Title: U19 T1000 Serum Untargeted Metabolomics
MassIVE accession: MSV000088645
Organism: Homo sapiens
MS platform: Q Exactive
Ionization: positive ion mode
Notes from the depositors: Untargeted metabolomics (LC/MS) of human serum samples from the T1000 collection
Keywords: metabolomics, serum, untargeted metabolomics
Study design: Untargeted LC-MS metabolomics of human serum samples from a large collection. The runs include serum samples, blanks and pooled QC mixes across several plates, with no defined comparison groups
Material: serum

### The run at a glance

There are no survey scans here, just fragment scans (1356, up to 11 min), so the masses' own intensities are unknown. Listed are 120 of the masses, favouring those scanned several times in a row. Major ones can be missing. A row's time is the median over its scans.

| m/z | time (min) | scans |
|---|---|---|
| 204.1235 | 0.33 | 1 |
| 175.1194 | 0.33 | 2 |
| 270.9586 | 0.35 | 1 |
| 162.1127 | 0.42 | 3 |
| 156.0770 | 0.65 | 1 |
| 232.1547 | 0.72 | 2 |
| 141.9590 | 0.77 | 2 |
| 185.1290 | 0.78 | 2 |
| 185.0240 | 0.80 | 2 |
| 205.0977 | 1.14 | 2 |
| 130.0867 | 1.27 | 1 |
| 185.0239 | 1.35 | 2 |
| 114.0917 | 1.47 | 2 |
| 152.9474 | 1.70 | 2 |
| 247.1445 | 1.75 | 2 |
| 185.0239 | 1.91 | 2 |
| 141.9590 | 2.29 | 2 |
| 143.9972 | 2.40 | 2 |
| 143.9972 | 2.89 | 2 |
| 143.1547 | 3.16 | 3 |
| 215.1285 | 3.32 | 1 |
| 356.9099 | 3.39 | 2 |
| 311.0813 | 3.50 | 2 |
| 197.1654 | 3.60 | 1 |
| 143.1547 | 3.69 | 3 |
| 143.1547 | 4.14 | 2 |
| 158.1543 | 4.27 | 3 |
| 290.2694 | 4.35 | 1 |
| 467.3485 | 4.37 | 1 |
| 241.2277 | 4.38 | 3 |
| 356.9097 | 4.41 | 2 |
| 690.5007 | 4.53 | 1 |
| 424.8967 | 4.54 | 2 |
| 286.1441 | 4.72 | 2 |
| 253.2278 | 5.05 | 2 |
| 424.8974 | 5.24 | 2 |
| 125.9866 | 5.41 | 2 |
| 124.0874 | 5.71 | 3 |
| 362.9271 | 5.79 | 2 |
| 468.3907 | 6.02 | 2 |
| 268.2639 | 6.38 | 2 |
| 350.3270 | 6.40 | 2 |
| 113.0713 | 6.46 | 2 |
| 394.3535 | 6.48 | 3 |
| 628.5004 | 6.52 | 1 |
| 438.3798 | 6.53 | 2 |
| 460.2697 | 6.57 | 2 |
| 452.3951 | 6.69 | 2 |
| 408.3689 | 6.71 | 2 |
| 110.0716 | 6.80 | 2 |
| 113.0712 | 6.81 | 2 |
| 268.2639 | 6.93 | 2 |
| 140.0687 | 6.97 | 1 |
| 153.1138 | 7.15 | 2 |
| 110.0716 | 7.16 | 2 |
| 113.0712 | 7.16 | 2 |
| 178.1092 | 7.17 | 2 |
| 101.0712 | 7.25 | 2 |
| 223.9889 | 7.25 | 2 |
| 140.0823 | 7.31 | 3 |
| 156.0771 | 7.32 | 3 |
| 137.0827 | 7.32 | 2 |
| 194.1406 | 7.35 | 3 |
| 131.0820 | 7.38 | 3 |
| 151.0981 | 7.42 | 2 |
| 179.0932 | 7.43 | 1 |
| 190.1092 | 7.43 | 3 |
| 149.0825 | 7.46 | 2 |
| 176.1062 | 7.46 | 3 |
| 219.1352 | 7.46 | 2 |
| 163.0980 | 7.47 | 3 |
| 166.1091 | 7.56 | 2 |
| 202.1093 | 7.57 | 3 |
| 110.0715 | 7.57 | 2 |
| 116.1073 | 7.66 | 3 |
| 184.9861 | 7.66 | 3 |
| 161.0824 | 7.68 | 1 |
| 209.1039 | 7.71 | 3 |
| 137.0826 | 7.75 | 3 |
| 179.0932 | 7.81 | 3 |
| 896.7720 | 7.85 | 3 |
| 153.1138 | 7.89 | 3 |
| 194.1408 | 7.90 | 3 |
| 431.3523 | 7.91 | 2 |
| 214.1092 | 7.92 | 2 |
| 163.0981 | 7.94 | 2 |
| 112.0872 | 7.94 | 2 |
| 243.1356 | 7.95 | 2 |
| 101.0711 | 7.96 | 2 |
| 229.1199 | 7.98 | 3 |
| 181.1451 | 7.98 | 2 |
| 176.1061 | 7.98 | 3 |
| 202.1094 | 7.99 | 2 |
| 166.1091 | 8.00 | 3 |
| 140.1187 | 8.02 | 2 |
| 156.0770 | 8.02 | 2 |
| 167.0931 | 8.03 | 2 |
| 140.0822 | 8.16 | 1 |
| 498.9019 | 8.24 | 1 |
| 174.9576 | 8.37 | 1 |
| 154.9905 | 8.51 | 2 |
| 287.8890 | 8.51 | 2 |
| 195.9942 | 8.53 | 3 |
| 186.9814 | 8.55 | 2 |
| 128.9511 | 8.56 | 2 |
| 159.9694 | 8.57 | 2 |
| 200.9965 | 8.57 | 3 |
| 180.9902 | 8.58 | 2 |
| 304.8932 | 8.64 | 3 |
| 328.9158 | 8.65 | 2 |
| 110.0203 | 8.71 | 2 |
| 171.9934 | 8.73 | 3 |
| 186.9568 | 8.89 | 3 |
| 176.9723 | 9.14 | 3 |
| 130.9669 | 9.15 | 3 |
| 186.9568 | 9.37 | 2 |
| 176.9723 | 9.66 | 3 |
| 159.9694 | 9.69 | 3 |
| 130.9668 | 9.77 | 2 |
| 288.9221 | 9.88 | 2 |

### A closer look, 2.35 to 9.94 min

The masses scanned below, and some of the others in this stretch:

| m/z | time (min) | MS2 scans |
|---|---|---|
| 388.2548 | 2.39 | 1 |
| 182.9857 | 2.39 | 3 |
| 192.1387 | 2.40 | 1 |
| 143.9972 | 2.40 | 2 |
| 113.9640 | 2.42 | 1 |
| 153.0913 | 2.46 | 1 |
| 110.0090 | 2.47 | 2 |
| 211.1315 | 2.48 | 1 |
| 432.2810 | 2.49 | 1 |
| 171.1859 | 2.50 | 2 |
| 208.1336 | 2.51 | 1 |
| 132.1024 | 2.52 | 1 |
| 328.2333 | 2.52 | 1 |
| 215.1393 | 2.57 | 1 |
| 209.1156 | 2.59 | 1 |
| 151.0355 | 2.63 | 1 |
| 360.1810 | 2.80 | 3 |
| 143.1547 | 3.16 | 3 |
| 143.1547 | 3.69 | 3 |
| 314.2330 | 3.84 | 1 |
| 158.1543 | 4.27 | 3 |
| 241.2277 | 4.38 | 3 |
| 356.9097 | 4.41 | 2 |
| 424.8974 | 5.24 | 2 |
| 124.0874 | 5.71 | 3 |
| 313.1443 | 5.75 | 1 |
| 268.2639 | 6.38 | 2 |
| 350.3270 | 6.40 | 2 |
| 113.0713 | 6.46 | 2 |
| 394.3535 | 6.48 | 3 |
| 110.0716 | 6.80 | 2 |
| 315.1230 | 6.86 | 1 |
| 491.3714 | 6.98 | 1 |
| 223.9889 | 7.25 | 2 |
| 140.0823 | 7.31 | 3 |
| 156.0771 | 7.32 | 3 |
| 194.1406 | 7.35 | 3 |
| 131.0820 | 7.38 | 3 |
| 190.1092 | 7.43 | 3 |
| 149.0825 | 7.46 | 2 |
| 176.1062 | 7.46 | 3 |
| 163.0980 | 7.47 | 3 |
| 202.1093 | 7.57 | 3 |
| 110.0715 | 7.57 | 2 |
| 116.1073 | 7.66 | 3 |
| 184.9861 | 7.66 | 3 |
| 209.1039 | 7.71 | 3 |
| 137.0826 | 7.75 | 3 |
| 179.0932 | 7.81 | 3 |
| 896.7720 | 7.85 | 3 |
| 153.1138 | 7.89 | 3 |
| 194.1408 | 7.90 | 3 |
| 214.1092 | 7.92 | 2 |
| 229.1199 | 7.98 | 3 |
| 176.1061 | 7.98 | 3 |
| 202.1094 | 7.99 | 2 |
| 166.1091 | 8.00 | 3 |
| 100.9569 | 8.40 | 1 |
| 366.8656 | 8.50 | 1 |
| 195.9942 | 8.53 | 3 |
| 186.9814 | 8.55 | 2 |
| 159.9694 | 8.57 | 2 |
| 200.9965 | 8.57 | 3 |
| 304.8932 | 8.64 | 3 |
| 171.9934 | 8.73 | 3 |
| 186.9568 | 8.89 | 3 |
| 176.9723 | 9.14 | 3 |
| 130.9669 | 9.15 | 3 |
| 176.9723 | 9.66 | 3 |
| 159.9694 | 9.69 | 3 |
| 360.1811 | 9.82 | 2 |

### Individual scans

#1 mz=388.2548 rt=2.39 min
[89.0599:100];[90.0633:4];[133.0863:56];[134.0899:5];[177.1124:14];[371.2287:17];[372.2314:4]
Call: Mass differences fit NH3 to 371.2287. Likely Octaethylene glycol, OCCOCCOCCOCCOCCOCCOCCOCCO (C16H34O9, [M+NH4]+). Class: Organooxygen compounds.
Candidates for C16H34O9 [M+NH4]+, with the chance of each: Octaethylene glycol, OCCOCCOCCOCCOCCOCCOCCOCCO, p=89%; none of these, p=11%

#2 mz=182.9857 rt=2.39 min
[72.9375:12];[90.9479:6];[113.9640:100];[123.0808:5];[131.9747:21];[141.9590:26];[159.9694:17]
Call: Reads as inorganic or metal-containing ion.

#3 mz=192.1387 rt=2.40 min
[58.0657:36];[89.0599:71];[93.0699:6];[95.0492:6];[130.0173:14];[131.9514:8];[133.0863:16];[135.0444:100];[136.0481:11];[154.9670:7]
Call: By mass alone: 95.0492 C6H7O+, 93.0699 C7H9+, 58.0657 C3H8N+.

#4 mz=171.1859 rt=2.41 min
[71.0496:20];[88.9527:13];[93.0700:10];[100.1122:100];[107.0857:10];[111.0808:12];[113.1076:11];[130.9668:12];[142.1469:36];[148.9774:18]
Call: Ion C10H23N2+, likely [M+H]+ of C10H22N2; structure open.
Candidates for C10H22N2 [M+H]+, with the chance of each: N,N,N',N'-tetraethylethene-1,2-diamine, CCN(C=CN(CC)CC)CC, p=16%; none of these, p=84%

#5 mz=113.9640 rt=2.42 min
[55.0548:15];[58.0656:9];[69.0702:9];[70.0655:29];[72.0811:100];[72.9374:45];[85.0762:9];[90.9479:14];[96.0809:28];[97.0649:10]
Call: Unassigned.

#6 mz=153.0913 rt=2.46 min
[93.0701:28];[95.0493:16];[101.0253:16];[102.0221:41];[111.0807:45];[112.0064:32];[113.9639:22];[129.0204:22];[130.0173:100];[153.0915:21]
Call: Mass differences fit C2H2O to 111.0807, C2H4O2 to 93.0701. Ion C9H13O2+, likely [M+H]+ of C9H12O2; structure open. Much of the strong signal is not assigned to this ion.

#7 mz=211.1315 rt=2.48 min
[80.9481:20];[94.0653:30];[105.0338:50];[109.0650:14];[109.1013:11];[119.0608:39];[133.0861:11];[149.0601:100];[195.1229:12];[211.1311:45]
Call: Tentative composition C10H20NaO3+. This scan alone may not settle the call. Much of the strong signal is not assigned to this ion.

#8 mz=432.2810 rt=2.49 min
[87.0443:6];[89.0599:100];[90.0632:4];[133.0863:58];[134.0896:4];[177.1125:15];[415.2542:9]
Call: Likely Nonaethylene glycol, OCCOCCOCCOCCOCCOCCOCCOCCOCCO (C18H38O10, [M+NH4]+).
Candidates for C18H38O10 [M+NH4]+, with the chance of each: Nonaethylene glycol, OCCOCCOCCOCCOCCOCCOCCOCCOCCO, p=87%; none of these, p=13%

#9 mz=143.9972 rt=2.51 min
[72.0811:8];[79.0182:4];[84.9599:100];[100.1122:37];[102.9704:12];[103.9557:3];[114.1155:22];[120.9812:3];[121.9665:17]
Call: Not annotated.

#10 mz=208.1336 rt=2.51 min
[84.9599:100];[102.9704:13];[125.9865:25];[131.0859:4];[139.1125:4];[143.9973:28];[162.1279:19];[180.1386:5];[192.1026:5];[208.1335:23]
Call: Mass differences fit CH2O2 to 162.1279. Tentative composition C12H18NO2+. This spectrum alone may not be enough to confirm it. Much of the strong signal is not assigned to this ion.

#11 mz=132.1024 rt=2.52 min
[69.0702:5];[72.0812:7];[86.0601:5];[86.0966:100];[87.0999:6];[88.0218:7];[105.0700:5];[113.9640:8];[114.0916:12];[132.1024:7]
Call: Mass differences fit H2O to 114.0916, CH2O2 to 86.0966. [M+H]+ of C6H13NO2; a weak lead is Leucine, CC(C)CC(N)C(=O)O or something close to it. Class: Carboxylic acids and derivatives.

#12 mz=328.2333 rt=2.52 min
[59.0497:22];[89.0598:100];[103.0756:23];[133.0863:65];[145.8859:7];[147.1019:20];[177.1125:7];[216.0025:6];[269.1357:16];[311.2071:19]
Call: Mass differences fit NH3 to 311.2071. Tentatively COCCOCCOCCOCCOCCOCCOC (C14H30O7, [M+NH4]+). Class: Organooxygen compounds.
Candidates for C14H30O7 [M+NH4]+, with the chance of each: COCCOCCOCCOCCOCCOCCOC, p=58%; none of these, p=42%

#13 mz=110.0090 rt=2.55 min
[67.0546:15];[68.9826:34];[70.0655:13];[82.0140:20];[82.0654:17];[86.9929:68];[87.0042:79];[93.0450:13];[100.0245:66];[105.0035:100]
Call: Likely magnesium adduct ion: MgC3H4NO2+.

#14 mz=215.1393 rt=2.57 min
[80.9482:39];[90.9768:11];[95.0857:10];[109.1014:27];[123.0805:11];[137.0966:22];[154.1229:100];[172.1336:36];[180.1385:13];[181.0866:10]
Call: Mass differences fit HNCO to 172.1336. Tentatively Dethiobiotin, CC1NC(=O)NC1CCCCCC(=O)O (C10H18N2O3, [M+H]+).
Candidates for C10H18N2O3 [M+H]+, with the chance of each: Dethiobiotin, CC1NC(=O)NC1CCCCCC(=O)O, p=59%; 2-[1-[(carbamoylamino)methyl]cyclohexyl]acetic acid, NC(=O)NCC1(CC(=O)O)CCCCC1, p=10%; none of these, p=31%

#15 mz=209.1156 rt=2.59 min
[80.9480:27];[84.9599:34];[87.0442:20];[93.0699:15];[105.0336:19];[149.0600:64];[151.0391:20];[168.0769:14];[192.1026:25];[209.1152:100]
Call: Tentative composition C10H18NaO3+. This spectrum alone may not be enough to confirm it. Much of the strong signal is not assigned to this ion.

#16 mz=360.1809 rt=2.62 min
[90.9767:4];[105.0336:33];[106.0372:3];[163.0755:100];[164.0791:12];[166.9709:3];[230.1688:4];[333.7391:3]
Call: Tentatively Di(propylene glycol) dibenzoate, CC(COCC(C)OC(=O)c1ccccc1)OC(=O)c1ccccc1 (C20H22O5, [M+NH4]+). Class: Benzene and substituted derivatives.
Candidates for C20H22O5 [M+NH4]+, with the chance of each: Di(propylene glycol) dibenzoate, CC(COCC(C)OC(=O)c1ccccc1)OC(=O)c1ccccc1, p=55%; 2-(2-benzoyloxypropoxy)propyl benzoate, CC(COC(=O)c1ccccc1)OCC(C)OC(=O)c1ccccc1, p=14%; 2-(1-benzoyloxypropan-2-yloxy)propyl benzoate, CC(COC(=O)c1ccccc1)OC(C)COC(=O)c1ccccc1, p=6%; 3-(3-benzoyloxypropoxy)propyl benzoate, O=C(OCCCOCCCOC(=O)c1ccccc1)c1ccccc1, p=4%; none of these, p=21%

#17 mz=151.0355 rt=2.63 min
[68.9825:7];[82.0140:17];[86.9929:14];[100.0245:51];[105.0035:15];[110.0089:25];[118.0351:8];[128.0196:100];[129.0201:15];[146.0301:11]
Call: Likely magnesium adduct ion: MgC5H7N2O2+.

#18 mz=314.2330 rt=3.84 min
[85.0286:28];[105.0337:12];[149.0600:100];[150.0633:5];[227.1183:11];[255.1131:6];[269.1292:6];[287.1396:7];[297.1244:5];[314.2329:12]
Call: Composition C17H32NO4+; not identified further. Class: Fatty Acyls. This scan alone may not settle the call.

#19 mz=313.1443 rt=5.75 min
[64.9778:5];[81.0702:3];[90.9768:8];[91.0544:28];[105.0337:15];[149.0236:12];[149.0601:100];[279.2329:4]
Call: Ion C19H21O4+, likely [M+H]+ of C19H20O4; structure open.

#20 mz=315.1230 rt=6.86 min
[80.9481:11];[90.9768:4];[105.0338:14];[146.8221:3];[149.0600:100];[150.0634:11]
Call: Tentative formulas, best first: C18H19O5+, score 0.81. The first would be C18H18O5 as [M+H]+.

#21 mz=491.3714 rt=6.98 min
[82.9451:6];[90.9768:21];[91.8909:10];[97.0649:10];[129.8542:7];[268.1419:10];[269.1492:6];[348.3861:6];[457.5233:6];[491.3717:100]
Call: By mass alone: 97.0649 C6H9O+.

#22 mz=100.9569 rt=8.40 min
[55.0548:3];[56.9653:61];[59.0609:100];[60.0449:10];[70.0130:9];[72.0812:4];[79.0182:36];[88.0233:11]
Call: Unassigned.

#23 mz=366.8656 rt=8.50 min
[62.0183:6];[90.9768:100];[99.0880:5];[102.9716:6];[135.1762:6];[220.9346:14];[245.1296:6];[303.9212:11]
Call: Reads as inorganic or metal-containing ion.

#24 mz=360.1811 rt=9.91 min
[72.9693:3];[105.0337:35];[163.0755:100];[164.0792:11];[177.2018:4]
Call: Likely Di(propylene glycol) dibenzoate, CC(COCC(C)OC(=O)c1ccccc1)OC(=O)c1ccccc1 or a close isomer (C20H22O5, [M+NH4]+).
Candidates for C20H22O5 [M+NH4]+, with the chance of each: Di(propylene glycol) dibenzoate, CC(COCC(C)OC(=O)c1ccccc1)OC(=O)c1ccccc1, p=31%; 2-(2-benzoyloxypropoxy)propyl benzoate, CC(COC(=O)c1ccccc1)OCC(C)OC(=O)c1ccccc1, p=14%; 2-(1-benzoyloxypropan-2-yloxy)propyl benzoate, CC(COC(=O)c1ccccc1)OC(C)COC(=O)c1ccccc1, p=6%; 3-(3-benzoyloxypropoxy)propyl benzoate, O=C(OCCCOCCCOC(=O)c1ccccc1)c1ccccc1, p=4%; none of these, p=45%

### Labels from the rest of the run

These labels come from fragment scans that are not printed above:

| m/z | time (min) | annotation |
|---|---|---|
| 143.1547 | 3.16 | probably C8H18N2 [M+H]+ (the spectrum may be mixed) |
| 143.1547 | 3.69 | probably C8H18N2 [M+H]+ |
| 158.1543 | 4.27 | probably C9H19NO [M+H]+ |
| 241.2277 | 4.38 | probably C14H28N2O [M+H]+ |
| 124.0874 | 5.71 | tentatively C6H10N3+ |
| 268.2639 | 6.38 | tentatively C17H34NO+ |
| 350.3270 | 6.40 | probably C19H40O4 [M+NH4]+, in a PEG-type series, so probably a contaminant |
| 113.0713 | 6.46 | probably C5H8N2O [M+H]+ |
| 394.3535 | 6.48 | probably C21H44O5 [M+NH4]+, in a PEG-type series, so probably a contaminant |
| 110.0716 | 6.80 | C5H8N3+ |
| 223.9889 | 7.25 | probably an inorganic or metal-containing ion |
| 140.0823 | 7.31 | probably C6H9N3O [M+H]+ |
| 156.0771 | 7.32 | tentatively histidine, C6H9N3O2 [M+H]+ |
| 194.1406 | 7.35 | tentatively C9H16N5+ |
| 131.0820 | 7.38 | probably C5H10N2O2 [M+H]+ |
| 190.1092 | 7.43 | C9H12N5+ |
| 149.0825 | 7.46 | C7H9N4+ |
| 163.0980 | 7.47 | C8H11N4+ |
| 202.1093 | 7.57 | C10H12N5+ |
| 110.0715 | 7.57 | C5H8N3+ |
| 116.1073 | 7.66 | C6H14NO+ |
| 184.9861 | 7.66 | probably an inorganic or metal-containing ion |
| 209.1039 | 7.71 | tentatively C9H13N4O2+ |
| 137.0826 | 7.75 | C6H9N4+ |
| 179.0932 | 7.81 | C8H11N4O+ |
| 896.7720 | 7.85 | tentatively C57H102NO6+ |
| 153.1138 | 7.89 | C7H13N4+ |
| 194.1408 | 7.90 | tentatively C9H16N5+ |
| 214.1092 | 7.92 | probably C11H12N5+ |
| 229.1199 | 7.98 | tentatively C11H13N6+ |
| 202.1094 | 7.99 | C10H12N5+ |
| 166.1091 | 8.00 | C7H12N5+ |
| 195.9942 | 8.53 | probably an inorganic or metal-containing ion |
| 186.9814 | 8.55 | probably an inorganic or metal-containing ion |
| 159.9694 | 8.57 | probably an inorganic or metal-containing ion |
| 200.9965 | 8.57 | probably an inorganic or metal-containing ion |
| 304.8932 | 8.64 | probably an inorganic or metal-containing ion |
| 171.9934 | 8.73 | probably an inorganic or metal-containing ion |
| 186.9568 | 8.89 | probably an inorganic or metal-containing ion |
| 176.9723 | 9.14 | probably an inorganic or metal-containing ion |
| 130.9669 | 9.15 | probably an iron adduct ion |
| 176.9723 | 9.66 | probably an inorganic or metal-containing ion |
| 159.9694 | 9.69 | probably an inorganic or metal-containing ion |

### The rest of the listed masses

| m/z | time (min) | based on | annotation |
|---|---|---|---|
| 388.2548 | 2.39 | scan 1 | likely Octaethylene glycol, C16H34O9 [M+NH4]+, usually a lab contaminant |
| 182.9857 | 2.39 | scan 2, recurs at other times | probably an inorganic or metal-containing ion (perhaps background, or a peak's tail) |
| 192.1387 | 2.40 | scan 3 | no label |
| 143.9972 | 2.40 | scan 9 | no label |
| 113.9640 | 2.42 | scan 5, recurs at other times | no label (perhaps background, or a peak's tail) |
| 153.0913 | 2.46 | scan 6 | probably C9H12O2 [M+H]+ (the spectrum may be mixed) |
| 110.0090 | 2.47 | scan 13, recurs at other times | probably a magnesium adduct ion (perhaps background, or a peak's tail) |
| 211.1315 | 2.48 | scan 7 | tentatively C10H20NaO3+ (the spectrum may be mixed) |
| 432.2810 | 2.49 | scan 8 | likely Nonaethylene glycol, C18H38O10 [M+NH4]+, usually a lab contaminant |
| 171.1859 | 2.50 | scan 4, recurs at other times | probably C10H22N2 [M+H]+ (perhaps background, or a peak's tail) |
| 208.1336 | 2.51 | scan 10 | tentatively C12H18NO2+ (the spectrum may be mixed) |
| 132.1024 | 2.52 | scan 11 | tentatively Leucine or an isomer, C6H13NO2 [M+H]+ |
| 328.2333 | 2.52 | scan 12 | tentatively COCCOCCOCCOCCOCCOCCOC, C14H30O7 [M+NH4]+, usually a lab contaminant |
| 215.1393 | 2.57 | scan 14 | tentatively Dethiobiotin, C10H18N2O3 [M+H]+ |
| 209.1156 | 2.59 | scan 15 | tentatively C10H18NaO3+ (the spectrum may be mixed) |
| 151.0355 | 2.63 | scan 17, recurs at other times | probably a magnesium adduct ion (perhaps background, or a peak's tail) |
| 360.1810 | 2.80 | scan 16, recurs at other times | tentatively Di(propylene glycol) dibenzoate, C20H22O5 [M+NH4]+, usually a lab contaminant (perhaps background, or a peak's tail) |
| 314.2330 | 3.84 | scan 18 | probably C17H32NO4+ |
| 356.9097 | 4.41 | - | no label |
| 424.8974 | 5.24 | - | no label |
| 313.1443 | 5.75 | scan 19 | probably C19H20O4 [M+H]+ |
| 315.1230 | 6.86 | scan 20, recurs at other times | no label (perhaps background, or a peak's tail) |
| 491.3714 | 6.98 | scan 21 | no label |
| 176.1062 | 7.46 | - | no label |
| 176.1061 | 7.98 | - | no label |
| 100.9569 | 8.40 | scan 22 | no label |
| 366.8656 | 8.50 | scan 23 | probably an inorganic or metal-containing ion |
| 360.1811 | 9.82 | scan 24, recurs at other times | likely Di(propylene glycol) dibenzoate or an isomer, C20H22O5 [M+NH4]+, usually a lab contaminant (perhaps background, or a peak's tail) |